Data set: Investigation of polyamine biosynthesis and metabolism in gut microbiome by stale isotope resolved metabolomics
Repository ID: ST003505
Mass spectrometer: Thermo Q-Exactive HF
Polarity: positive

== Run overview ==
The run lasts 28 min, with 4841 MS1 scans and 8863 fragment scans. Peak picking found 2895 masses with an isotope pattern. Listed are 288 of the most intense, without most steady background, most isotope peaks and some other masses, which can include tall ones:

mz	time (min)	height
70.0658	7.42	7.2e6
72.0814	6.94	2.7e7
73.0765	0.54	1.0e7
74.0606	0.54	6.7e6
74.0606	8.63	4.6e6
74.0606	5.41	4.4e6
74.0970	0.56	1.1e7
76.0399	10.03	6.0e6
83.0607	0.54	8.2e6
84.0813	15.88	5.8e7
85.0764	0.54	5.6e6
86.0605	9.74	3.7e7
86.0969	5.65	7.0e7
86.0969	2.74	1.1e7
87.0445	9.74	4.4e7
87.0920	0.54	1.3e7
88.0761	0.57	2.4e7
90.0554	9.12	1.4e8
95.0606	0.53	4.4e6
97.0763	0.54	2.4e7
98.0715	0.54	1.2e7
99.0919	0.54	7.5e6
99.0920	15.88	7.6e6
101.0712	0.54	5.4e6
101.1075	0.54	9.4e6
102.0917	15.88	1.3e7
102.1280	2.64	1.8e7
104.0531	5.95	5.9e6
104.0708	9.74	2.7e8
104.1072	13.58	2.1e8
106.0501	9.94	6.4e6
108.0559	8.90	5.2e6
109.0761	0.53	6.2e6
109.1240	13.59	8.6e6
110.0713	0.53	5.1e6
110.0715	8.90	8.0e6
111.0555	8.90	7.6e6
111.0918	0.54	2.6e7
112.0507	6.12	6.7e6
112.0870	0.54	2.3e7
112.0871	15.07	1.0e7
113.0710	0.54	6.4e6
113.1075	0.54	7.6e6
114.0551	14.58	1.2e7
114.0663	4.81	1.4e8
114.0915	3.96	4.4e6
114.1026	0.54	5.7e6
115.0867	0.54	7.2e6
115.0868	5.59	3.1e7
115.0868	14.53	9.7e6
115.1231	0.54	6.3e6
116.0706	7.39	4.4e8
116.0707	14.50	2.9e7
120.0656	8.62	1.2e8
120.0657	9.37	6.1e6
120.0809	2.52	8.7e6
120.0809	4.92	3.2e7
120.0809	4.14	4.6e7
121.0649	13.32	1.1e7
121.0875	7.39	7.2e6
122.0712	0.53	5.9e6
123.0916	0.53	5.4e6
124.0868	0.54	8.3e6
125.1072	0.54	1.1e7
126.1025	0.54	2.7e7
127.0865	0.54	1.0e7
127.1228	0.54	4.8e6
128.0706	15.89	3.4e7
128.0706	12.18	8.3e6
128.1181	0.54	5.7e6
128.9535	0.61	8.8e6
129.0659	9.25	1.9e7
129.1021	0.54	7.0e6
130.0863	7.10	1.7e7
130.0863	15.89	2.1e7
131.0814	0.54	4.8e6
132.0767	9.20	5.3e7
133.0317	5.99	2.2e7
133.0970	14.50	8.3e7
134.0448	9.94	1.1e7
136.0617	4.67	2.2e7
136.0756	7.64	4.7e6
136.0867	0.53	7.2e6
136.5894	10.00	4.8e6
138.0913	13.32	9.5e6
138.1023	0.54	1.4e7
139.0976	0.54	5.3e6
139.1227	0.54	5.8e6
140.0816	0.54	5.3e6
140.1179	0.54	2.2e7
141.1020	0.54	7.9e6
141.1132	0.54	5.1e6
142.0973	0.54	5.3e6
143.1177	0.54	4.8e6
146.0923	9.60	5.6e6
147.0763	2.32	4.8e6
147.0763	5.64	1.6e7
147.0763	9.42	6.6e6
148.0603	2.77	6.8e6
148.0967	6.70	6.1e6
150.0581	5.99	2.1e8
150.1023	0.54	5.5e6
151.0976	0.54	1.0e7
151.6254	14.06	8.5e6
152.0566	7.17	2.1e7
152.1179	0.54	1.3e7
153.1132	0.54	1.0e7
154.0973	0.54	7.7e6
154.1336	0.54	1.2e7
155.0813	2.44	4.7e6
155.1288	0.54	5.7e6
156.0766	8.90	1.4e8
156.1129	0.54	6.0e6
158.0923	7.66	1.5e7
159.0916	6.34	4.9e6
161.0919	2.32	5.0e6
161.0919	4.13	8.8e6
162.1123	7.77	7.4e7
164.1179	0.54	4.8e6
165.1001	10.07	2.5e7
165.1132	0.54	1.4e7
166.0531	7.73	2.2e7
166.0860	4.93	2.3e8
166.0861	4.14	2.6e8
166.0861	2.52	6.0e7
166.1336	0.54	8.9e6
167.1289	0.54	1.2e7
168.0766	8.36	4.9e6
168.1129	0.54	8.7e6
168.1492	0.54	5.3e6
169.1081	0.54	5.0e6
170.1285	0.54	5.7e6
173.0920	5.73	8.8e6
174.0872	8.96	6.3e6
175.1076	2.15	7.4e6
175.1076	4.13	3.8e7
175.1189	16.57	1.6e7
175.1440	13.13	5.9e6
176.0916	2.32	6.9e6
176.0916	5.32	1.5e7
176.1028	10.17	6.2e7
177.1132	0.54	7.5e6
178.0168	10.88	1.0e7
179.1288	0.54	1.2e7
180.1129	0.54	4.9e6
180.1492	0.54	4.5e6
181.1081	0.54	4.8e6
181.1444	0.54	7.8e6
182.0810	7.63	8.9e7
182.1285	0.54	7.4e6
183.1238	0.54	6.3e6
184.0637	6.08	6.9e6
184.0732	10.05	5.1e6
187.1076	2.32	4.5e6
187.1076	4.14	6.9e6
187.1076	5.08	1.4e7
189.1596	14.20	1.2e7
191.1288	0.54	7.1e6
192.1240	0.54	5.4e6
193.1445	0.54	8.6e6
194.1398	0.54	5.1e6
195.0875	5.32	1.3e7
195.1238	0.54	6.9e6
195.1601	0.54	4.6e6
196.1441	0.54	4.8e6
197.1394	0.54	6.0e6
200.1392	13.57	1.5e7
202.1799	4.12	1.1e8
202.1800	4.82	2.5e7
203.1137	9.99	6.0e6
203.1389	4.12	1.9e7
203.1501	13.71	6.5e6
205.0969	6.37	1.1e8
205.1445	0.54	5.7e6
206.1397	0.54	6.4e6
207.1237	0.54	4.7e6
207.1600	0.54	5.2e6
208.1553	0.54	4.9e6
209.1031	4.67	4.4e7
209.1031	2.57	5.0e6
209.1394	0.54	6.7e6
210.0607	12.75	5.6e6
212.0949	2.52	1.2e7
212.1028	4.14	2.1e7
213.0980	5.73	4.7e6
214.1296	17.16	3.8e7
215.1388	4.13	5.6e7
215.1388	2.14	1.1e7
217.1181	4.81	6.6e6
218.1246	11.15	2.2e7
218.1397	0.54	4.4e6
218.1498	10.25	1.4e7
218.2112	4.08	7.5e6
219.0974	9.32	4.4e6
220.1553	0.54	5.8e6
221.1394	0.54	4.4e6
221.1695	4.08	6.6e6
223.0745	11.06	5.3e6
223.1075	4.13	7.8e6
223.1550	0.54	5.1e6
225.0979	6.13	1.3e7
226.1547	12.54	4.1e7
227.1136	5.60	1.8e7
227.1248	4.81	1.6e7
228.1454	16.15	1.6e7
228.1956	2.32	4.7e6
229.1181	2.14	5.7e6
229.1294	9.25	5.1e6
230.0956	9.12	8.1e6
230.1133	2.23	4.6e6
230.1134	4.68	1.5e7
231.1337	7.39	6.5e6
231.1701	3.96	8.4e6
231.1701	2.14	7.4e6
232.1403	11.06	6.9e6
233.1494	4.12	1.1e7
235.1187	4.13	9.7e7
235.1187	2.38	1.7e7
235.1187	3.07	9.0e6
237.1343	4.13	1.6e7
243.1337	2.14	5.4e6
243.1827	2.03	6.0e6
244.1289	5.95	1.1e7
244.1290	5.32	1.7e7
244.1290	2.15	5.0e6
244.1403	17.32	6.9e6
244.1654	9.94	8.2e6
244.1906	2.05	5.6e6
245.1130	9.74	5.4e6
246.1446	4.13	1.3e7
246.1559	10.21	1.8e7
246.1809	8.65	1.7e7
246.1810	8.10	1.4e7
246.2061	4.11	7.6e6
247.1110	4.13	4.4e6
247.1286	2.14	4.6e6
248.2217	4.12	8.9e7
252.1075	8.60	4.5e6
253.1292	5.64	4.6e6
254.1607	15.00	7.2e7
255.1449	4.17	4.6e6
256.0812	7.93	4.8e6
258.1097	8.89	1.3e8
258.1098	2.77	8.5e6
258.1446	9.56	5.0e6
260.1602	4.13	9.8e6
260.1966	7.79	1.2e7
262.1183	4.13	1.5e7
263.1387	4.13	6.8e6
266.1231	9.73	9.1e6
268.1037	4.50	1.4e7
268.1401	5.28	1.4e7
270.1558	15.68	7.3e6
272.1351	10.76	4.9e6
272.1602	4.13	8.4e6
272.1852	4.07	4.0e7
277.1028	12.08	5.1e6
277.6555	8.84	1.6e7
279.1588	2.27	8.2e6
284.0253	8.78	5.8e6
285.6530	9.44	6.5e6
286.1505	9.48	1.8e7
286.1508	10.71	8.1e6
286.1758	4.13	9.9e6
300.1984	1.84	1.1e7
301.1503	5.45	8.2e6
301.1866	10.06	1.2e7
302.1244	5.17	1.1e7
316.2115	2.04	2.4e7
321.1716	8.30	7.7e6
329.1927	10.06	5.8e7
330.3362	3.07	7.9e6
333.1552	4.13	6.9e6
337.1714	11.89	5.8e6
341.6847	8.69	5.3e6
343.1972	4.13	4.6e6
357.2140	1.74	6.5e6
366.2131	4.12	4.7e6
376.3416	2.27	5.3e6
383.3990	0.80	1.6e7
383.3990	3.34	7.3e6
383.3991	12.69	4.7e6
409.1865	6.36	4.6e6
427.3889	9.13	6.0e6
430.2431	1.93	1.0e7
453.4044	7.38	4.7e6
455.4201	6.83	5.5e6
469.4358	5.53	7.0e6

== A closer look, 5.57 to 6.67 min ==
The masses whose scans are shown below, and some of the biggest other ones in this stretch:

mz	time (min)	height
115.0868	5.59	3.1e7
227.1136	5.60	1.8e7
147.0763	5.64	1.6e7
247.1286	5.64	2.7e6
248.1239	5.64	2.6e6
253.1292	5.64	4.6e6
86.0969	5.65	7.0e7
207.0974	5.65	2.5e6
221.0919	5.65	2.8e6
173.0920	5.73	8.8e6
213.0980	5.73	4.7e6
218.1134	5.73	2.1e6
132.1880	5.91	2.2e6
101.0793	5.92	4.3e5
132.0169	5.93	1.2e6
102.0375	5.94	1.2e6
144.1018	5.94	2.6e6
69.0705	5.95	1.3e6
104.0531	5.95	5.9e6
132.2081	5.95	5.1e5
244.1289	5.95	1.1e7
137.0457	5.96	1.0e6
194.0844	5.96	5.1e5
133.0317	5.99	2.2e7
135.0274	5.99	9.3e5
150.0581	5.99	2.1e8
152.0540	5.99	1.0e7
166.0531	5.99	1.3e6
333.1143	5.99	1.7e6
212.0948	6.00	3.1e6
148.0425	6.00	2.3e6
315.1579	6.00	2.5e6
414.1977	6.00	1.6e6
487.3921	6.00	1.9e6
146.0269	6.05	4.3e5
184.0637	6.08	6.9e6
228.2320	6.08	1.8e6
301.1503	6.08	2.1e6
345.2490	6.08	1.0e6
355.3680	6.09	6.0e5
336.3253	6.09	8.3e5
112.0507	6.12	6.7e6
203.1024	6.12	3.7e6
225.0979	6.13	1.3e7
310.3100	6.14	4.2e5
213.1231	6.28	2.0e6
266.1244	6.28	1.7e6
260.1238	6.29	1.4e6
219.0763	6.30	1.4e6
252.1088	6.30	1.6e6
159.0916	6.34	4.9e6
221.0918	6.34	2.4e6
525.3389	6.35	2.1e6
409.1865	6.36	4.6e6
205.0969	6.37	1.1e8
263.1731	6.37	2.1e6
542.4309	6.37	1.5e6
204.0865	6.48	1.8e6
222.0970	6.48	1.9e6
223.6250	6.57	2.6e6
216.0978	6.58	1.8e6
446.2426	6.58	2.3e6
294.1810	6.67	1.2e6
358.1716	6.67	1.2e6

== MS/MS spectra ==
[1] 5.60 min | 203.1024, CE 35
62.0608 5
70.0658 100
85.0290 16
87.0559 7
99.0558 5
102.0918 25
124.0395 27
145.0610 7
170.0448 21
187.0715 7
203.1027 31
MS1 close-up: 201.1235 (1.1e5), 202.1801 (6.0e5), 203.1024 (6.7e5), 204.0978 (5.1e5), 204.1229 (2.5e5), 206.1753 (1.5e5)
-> The ion is C8H15N2O4+. Likely class: Carboxylic acids and derivatives.
Peak formulas, by exact mass:
- m/z 62.0608 C2H8NO+
- m/z 70.0658 C4H8N+
- m/z 85.0290 C4H5O2+
- m/z 87.0559 C3H7N2O+
- m/z 99.0558 C4H7N2O+
- m/z 102.0918 C5H12NO+
- m/z 124.0395 C6H6NO2+
- m/z 145.0610 C5H9N2O3+ (C3H6O lost)
- m/z 187.0715 C7H11N2O4+ (CH4 lost)
- m/z 203.1027 precursor

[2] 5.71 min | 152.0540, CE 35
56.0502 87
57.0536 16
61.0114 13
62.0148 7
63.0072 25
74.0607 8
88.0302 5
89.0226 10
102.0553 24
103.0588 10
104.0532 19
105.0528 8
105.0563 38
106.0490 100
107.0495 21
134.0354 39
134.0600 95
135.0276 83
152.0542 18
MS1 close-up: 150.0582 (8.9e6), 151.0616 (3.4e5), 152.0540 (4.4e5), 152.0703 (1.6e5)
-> Precursor loses NH3 to 135.0276, CH2O2 to 106.0490. By mass alone: 102.0553 C4H8NO2+, 74.0607 C3H8NO+.

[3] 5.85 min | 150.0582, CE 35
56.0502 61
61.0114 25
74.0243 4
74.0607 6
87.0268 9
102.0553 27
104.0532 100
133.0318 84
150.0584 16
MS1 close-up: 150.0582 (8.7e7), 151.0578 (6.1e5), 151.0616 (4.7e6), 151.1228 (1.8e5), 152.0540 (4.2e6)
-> Methionine, C5H11NO2S, [M+H]+, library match (level 2). SMILES CSCCC(N)C(=O)O A positional isomer or stereoisomer could give the same spectrum.
Peak formulas, by exact mass:
- m/z 56.0502 C3H6N+ (C2H6O2S lost)
- m/z 61.0114 C2H5S+ (C3H7NO2 lost)
- m/z 74.0243 C2H4NO2+ (C3H8S lost)
- m/z 74.0607 C3H8NO+ (C2H4OS lost)
- m/z 87.0268 C4H7S+ (CH5NO2 lost)
- m/z 102.0553 C4H8NO2+ (CH4S lost)
- m/z 104.0532 C4H10NS+ (CH2O2 lost)
- m/z 133.0318 C5H9O2S+ (NH3 lost)
- m/z 150.0584 precursor

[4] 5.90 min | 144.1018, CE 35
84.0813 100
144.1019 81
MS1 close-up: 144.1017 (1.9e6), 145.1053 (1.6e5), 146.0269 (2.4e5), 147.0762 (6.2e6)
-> The ion is C7H14NO2+.
Peak formulas, by exact mass:
- m/z 84.0813 C5H10N+ (C2H4O2 lost)
- m/z 144.1019 precursor

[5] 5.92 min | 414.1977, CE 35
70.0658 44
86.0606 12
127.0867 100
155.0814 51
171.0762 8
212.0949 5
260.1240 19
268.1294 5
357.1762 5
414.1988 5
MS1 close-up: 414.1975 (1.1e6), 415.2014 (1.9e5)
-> Likely formula C17H27N5O7 ([M+H]+, ion C17H28N5O7+). Likely class: Polypeptides.
Candidates for C17H27N5O7 [M+H]+, with the chance of each:
- 14% CC(NC(=O)CNC(=O)C1CC(O)CN1C(=O)C1CCCN1C(=O)CN)C(=O)O (in silico)
- 86% not listed
Peak formulas, by exact mass:
- m/z 70.0658 C4H8N+
- m/z 86.0606 C4H8NO+
- m/z 127.0867 C6H11N2O+
- m/z 155.0814 C7H11N2O2+
- m/z 171.0762 C7H11N2O3+
- m/z 260.1240 C10H18N3O5+
- m/z 268.1294 C12H18N3O4+
- m/z 414.1988 precursor

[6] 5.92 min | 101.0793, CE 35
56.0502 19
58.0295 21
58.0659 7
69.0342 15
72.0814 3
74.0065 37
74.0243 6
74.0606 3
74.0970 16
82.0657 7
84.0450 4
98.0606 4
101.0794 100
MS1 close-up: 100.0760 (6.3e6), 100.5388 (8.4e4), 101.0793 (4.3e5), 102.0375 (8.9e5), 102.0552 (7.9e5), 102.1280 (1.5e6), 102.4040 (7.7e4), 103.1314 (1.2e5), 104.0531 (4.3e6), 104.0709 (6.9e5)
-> No annotation.

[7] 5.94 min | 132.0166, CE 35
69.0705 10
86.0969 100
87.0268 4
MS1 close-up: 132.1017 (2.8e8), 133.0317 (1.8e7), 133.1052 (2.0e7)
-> No confident match or formula. The spectrum may be mixed.

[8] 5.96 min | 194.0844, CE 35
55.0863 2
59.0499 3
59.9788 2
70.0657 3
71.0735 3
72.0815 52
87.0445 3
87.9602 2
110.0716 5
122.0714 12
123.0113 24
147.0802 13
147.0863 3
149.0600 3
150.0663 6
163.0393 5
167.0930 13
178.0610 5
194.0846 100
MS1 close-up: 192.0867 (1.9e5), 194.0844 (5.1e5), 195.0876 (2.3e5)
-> By mass alone: 87.0445 C4H7O2+, 72.0815 C4H10N+, 70.0657 C4H8N+.

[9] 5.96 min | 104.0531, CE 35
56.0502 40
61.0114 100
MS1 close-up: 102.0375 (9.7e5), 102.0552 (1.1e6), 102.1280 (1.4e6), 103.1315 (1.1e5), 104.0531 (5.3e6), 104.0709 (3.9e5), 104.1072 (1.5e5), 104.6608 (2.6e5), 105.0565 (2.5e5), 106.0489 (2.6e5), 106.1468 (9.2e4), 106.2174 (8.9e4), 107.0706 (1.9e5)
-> Elutes with scan 3, whose fragments include this mass, so it may be a piece broken off in the ion source. Going by this scan only: The ion is C4H10NS+. May be an in-source fragment.
Peak formulas, by exact mass:
- m/z 56.0502 C3H6N+ (CH4S lost)
- m/z 61.0114 C2H5S+ (C2H5N lost)

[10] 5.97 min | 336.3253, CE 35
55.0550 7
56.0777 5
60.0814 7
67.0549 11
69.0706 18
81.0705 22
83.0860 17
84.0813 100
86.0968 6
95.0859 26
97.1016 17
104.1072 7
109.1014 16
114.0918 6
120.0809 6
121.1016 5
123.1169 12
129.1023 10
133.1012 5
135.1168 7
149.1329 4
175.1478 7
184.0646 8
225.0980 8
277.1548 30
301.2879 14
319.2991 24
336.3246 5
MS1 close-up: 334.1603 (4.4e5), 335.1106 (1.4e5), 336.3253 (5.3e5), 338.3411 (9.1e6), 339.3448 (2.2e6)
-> Best ion formula, uncertain: C22H42NO+.
Peak formulas, by exact mass:
- m/z 55.0550 C4H7+
- m/z 60.0814 C3H10N+
- m/z 67.0549 C5H7+
- m/z 69.0706 C5H9+
- m/z 81.0705 C6H9+
- m/z 83.0860 C6H11+
- m/z 84.0813 C5H10N+
- m/z 86.0968 C5H12N+
- m/z 95.0859 C7H11+
- m/z 97.1016 C7H13+
- m/z 104.1072 C5H14NO+
- m/z 109.1014 C8H13+
- m/z 114.0918 C6H12NO+
- m/z 120.0809 C8H10N+
- m/z 121.1016 C9H13+
- m/z 123.1169 C9H15+
- m/z 133.1012 C10H13+
- m/z 135.1168 C10H15+
- m/z 149.1329 C11H17+
- m/z 175.1478 C13H19+
- m/z 336.3246 precursor

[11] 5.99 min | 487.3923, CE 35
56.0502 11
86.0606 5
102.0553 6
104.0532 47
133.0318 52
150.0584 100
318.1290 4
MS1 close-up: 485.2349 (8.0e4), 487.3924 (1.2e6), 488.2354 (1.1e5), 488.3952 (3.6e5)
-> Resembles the [M+H]+ spectrum of Met-C23:0 (CCCCCCCCCCCCCCCCCCCCCCC(=O)NC(CCSC)C(=O)O, m/z 486.3975); the precursor differs by +N -CH. That gives C27H54N2O3S ([M+H]+). The scaffold is a hypothesis.
Peak formulas, by exact mass:
- m/z 56.0502 C3H6N+
- m/z 102.0553 C4H8NO2+
- m/z 104.0532 C4H10NS+
- m/z 133.0318 C5H9O2S+
- m/z 150.0584 C5H12NO2S+

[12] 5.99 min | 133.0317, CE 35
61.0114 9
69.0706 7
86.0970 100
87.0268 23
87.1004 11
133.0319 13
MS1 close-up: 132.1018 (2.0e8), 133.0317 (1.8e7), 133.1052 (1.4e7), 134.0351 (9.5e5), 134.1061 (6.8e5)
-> Appears at about the same time as scan 3, and the two masses fit one molecule, C5H11NO2S, as [M+H]+ there and [M+H-NH3]+ here. Going by this scan only: Precursor loses CH2O2 to 87.0268.

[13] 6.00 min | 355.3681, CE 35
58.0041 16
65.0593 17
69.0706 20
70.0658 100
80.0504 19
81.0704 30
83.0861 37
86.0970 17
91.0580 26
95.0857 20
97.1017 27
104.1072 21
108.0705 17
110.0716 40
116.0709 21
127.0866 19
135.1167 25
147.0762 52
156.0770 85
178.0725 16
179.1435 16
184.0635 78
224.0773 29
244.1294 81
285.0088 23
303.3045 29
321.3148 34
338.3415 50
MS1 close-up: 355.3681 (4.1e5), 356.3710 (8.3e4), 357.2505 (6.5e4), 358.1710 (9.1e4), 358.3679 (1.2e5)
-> Best ion formula, uncertain: C22H47N2O+.

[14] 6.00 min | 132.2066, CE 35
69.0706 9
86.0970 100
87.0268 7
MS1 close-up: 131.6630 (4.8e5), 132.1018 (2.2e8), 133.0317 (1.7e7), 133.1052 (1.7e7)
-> No annotation. The spectrum may be mixed.

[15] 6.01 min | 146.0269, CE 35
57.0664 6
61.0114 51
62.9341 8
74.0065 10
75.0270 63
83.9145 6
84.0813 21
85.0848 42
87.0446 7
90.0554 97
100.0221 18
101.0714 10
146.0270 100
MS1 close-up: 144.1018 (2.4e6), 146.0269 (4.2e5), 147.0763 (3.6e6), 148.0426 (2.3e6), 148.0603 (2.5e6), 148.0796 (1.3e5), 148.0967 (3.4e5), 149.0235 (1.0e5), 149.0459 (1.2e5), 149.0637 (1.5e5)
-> Likely formula C5H7NO2S ([M+H]+, ion C5H8NO2S+).

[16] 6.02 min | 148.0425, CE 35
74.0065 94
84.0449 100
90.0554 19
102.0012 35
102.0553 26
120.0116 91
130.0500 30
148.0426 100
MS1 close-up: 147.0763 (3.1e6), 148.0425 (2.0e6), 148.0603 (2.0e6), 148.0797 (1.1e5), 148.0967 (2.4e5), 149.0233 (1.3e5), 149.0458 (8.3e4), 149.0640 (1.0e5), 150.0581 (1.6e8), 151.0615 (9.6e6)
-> The ion is C5H10NO2S+. Likely class: Carboxylic acids and derivatives.
Candidates, with the chance of each:
- 21% thiomorpholine-3-carboxylic acid, O=C(O)C1CSCCN1 as [M+H]+
- 16% Hydroxyethylcysteine, NC(CSCCO)C(=O)O as [M+H-H2O]+
- 63% not listed
Peak formulas, by exact mass:
- m/z 74.0065 C2H4NS+ (C3H6O2 lost)
- m/z 84.0449 C4H6NO+ (CH4OS lost)
- m/z 90.0554 C3H8NO2+ (C2H2S lost)
- m/z 102.0012 C3H4NOS+ (C2H6O lost)
- m/z 102.0553 C4H8NO2+ (CH2S lost)
- m/z 120.0116 C3H6NO2S+ (C2H4 lost)
- m/z 148.0426 precursor

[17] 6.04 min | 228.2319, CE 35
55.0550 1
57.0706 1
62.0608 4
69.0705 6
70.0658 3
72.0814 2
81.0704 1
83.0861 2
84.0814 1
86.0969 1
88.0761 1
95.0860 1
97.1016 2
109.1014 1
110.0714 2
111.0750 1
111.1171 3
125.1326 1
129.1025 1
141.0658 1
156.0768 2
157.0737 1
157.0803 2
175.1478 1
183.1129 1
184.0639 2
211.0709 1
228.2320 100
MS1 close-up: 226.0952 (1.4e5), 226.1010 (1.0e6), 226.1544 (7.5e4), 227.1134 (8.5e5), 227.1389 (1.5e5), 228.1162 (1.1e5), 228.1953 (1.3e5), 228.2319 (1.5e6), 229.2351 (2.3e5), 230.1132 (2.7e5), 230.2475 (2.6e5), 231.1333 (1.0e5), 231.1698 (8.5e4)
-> Likely formula C14H29NO ([M+H]+, ion C14H30NO+).
Candidates for C14H29NO [M+H]+, with the chance of each:
- 11% 2-(dodec-1-enylamino)ethanol, CCCCCCCCCCC=CNCCO
- 8% 2-(cyclododecylamino)ethanol, OCCNC1CCCCCCCCCCC1
- 81% not listed
Peak formulas, by exact mass:
- m/z 55.0550 C4H7+
- m/z 57.0706 C4H9+
- m/z 62.0608 C2H8NO+
- m/z 69.0705 C5H9+
- m/z 70.0658 C4H8N+
- m/z 72.0814 C4H10N+
- m/z 81.0704 C6H9+
- m/z 83.0861 C6H11+
- m/z 84.0814 C5H10N+
- m/z 86.0969 C5H12N+
- m/z 88.0761 C4H10NO+
- m/z 95.0860 C7H11+
- m/z 97.1016 C7H13+
- m/z 109.1014 C8H13+
- m/z 111.1171 C8H15+
- m/z 125.1326 C9H17+
- m/z 228.2320 precursor

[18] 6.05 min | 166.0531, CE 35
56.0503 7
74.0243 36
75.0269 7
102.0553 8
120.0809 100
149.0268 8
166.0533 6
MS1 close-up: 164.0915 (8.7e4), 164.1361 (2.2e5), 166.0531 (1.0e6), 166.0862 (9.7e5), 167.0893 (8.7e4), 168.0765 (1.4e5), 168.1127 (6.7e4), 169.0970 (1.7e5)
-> [M+H]+ of C5H11NO3S, probably Methionine sulfoxide, C[S+]([O-])CCC(N)C(=O)O. Some main peaks are unassigned, so the spectrum may be mixed.

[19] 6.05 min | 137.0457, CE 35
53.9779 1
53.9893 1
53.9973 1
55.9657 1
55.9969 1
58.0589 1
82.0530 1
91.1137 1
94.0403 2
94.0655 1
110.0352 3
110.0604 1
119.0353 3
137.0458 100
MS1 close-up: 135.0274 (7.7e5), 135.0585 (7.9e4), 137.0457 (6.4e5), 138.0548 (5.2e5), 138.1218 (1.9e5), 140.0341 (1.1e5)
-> [M+H]+ of C5H4N4O; a weak lead is Hypoxanthine, Oc1ncnc2nc[nH]c12 or something close to it.

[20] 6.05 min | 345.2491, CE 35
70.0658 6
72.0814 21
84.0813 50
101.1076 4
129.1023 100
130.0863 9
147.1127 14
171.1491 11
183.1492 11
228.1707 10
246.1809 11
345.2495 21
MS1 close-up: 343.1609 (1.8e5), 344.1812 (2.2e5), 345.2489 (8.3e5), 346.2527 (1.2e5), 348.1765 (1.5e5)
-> Likely formula C16H32N4O4 ([M+H]+, ion C16H33N4O4+). Likely class: Polypeptides.
Candidates for C16H32N4O4 [M+H]+, with the chance of each:
- 44% Lys-Val-Val, CC(C)C(NC(=O)C(NC(=O)C(N)CCCCN)C(C)C)C(=O)O
- 56% not listed
Peak formulas, by exact mass:
- m/z 70.0658 C4H8N+
- m/z 72.0814 C4H10N+
- m/z 84.0813 C5H10N+
- m/z 101.1076 C5H13N2+
- m/z 129.1023 C6H13N2O+
- m/z 130.0863 C6H12NO2+
- m/z 147.1127 C6H15N2O2+
- m/z 171.1491 C9H19N2O+
- m/z 183.1492 C10H19N2O+
- m/z 228.1707 C11H22N3O2+
- m/z 246.1809 C11H24N3O3+ (C5H9NO lost)
- m/z 345.2495 precursor

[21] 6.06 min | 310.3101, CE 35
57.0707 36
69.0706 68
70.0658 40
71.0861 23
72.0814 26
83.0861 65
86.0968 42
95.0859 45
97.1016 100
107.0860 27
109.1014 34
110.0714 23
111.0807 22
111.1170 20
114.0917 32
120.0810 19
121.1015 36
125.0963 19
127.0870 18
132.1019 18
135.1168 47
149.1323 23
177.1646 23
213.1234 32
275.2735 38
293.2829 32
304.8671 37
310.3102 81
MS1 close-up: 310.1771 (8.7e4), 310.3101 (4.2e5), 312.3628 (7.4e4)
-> The ion is C20H40NO+.
Peak formulas, by exact mass:
- m/z 57.0707 C4H9+
- m/z 69.0706 C5H9+
- m/z 70.0658 C4H8N+
- m/z 71.0861 C5H11+
- m/z 72.0814 C4H10N+
- m/z 83.0861 C6H11+
- m/z 86.0968 C5H12N+
- m/z 95.0859 C7H11+
- m/z 97.1016 C7H13+
- m/z 107.0860 C8H11+
- m/z 109.1014 C8H13+
- m/z 111.0807 C7H11O+
- m/z 111.1170 C8H15+
- m/z 114.0917 C6H12NO+
- m/z 121.1015 C9H13+
- m/z 125.0963 C8H13O+
- m/z 135.1168 C10H15+
- m/z 149.1323 C11H17+
- m/z 275.2735 C20H35+ (H2O + NH3 lost)
- m/z 310.3102 precursor

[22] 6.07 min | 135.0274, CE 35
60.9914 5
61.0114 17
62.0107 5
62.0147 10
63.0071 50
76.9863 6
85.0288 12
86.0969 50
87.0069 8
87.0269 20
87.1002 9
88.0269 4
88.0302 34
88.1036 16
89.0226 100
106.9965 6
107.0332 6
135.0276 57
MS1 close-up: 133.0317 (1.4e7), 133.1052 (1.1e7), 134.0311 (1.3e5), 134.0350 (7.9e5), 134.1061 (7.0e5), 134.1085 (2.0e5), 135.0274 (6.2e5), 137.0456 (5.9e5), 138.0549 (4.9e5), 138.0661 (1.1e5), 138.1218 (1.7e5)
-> Precursor loses CH2O2 to 89.0226. By mass alone: 85.0288 C4H5O2+.

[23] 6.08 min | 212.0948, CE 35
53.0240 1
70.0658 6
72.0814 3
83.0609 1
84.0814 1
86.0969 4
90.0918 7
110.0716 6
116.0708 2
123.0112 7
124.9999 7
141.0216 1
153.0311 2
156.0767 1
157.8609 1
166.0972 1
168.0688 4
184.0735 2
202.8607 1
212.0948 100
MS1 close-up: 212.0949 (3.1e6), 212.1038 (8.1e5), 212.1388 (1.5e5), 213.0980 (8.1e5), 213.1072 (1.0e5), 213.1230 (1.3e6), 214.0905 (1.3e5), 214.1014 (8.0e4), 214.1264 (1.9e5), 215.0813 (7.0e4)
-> By mass alone: 110.0716 C5H8N3+, 90.0918 C4H12NO+, 86.0969 C5H12N+, 84.0814 C5H10N+, 83.0609 C4H7N2+, 72.0814 C4H10N+, 70.0658 C4H8N+. Commonly read as 110.0716 (histidine immonium), 70.0658 (proline immonium), though other structures fit.

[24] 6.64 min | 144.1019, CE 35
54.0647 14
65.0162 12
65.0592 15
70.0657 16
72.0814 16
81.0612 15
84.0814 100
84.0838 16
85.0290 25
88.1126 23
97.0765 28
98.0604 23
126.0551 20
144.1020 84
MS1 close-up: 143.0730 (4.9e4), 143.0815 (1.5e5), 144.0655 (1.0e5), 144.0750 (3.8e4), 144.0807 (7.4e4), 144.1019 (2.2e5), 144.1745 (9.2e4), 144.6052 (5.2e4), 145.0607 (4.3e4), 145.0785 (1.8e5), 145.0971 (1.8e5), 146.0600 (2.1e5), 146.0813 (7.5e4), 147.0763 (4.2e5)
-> Best ion formula, uncertain: C7H14NO2+. The spectrum may be mixed.
Peak formulas, by exact mass:
- m/z 70.0657 C4H8N+ (C3H6O2 lost)
- m/z 72.0814 C4H10N+ (C3H4O2 lost)
- m/z 84.0814 C5H10N+ (C2H4O2 lost)
- m/z 85.0290 C4H5O2+ (C3H9N lost)
- m/z 88.1126 C5H14N+ (C2O2 lost)
- m/z 98.0604 C5H8NO+ (C2H6O lost)
- m/z 144.1020 precursor

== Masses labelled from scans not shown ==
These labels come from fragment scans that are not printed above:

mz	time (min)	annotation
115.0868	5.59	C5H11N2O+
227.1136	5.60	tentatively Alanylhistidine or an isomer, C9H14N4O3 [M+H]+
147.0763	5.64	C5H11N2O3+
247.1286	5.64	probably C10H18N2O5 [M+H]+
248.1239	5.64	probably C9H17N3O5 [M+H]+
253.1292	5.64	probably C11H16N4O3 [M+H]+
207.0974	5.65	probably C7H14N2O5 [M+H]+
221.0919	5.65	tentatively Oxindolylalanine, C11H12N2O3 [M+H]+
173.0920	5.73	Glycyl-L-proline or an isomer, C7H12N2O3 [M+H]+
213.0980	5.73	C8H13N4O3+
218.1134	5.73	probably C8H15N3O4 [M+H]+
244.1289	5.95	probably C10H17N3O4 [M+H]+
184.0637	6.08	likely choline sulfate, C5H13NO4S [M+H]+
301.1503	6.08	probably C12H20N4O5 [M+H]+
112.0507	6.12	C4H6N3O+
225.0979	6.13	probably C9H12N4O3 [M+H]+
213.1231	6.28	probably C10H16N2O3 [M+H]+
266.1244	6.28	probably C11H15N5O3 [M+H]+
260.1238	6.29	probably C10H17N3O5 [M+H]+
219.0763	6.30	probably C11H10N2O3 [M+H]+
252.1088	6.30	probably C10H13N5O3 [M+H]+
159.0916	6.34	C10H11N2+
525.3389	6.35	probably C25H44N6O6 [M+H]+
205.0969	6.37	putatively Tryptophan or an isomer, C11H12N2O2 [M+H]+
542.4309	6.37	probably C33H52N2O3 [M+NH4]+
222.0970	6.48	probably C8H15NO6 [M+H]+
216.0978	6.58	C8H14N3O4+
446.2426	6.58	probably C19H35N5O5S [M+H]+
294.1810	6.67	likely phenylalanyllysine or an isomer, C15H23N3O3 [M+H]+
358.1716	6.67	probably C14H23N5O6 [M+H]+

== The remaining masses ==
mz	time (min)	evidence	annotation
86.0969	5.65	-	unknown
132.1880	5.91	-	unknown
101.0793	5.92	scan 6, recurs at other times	unknown (perhaps background, or a peak's tail)
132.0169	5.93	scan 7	unknown
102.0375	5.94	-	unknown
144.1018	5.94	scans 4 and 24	C7H14NO2+
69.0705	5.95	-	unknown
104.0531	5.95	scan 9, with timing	C4H10NS+, probably an in-source fragment of the molecule that gives 150.0581 (putatively Methionine)
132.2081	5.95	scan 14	unknown
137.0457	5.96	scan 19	tentatively Hypoxanthine or an isomer, C5H4N4O [M+H]+
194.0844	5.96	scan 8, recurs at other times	unknown (perhaps background, or a peak's tail)
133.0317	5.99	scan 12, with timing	probably [M+H-NH3]+ of the molecule that gives 150.0581 (putatively Methionine)
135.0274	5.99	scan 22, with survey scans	probably an isotope peak of 133.0317
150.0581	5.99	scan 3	putatively Methionine, C5H11NO2S [M+H]+
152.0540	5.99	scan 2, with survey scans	probably an isotope peak of 150.0581
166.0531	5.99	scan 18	likely Methionine sulfoxide, C5H11NO3S [M+H]+ (the spectrum may be mixed)
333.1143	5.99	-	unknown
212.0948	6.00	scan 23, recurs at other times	unknown (perhaps background, or a peak's tail)
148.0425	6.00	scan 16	C5H10NO2S+
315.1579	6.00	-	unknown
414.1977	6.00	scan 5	probably C17H27N5O7 [M+H]+
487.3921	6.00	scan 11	probably C27H54N2O3S [M+H]+
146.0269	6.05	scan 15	probably C5H7NO2S [M+H]+
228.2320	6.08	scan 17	probably C14H29NO [M+H]+
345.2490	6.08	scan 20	probably C16H32N4O4 [M+H]+
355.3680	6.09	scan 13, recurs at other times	tentatively C22H47N2O+ (perhaps background, or a peak's tail)
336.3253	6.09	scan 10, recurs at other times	tentatively C22H42NO+ (perhaps background, or a peak's tail)
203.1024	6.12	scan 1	C8H15N2O4+
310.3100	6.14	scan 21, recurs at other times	C20H40NO+ (perhaps background, or a peak's tail)
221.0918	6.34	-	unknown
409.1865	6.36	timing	probably [2M+H]+ of the molecule that gives 205.0969 (putatively Tryptophan or an isomer)
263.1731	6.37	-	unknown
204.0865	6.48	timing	probably [M+H-H2O]+ of the molecule that gives 222.0970 (C8H15NO6)
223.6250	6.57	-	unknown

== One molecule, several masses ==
- At 5.99 min, 3 masses probably come from one molecule, putatively Methionine (C5H11NO2S): 150.0581 [M+H]+, 133.0317 [M+H-NH3]+ and 104.0531 fragment.
- At 6.37 min, 2 masses probably come from one molecule, putatively Tryptophan or an isomer (C11H12N2O2): 205.0969 [M+H]+ and 409.1865 [2M+H]+.
- At 6.48 min, 2 masses probably come from one molecule, C8H15NO6: 222.0970 [M+H]+ and 204.0865 [M+H-H2O]+.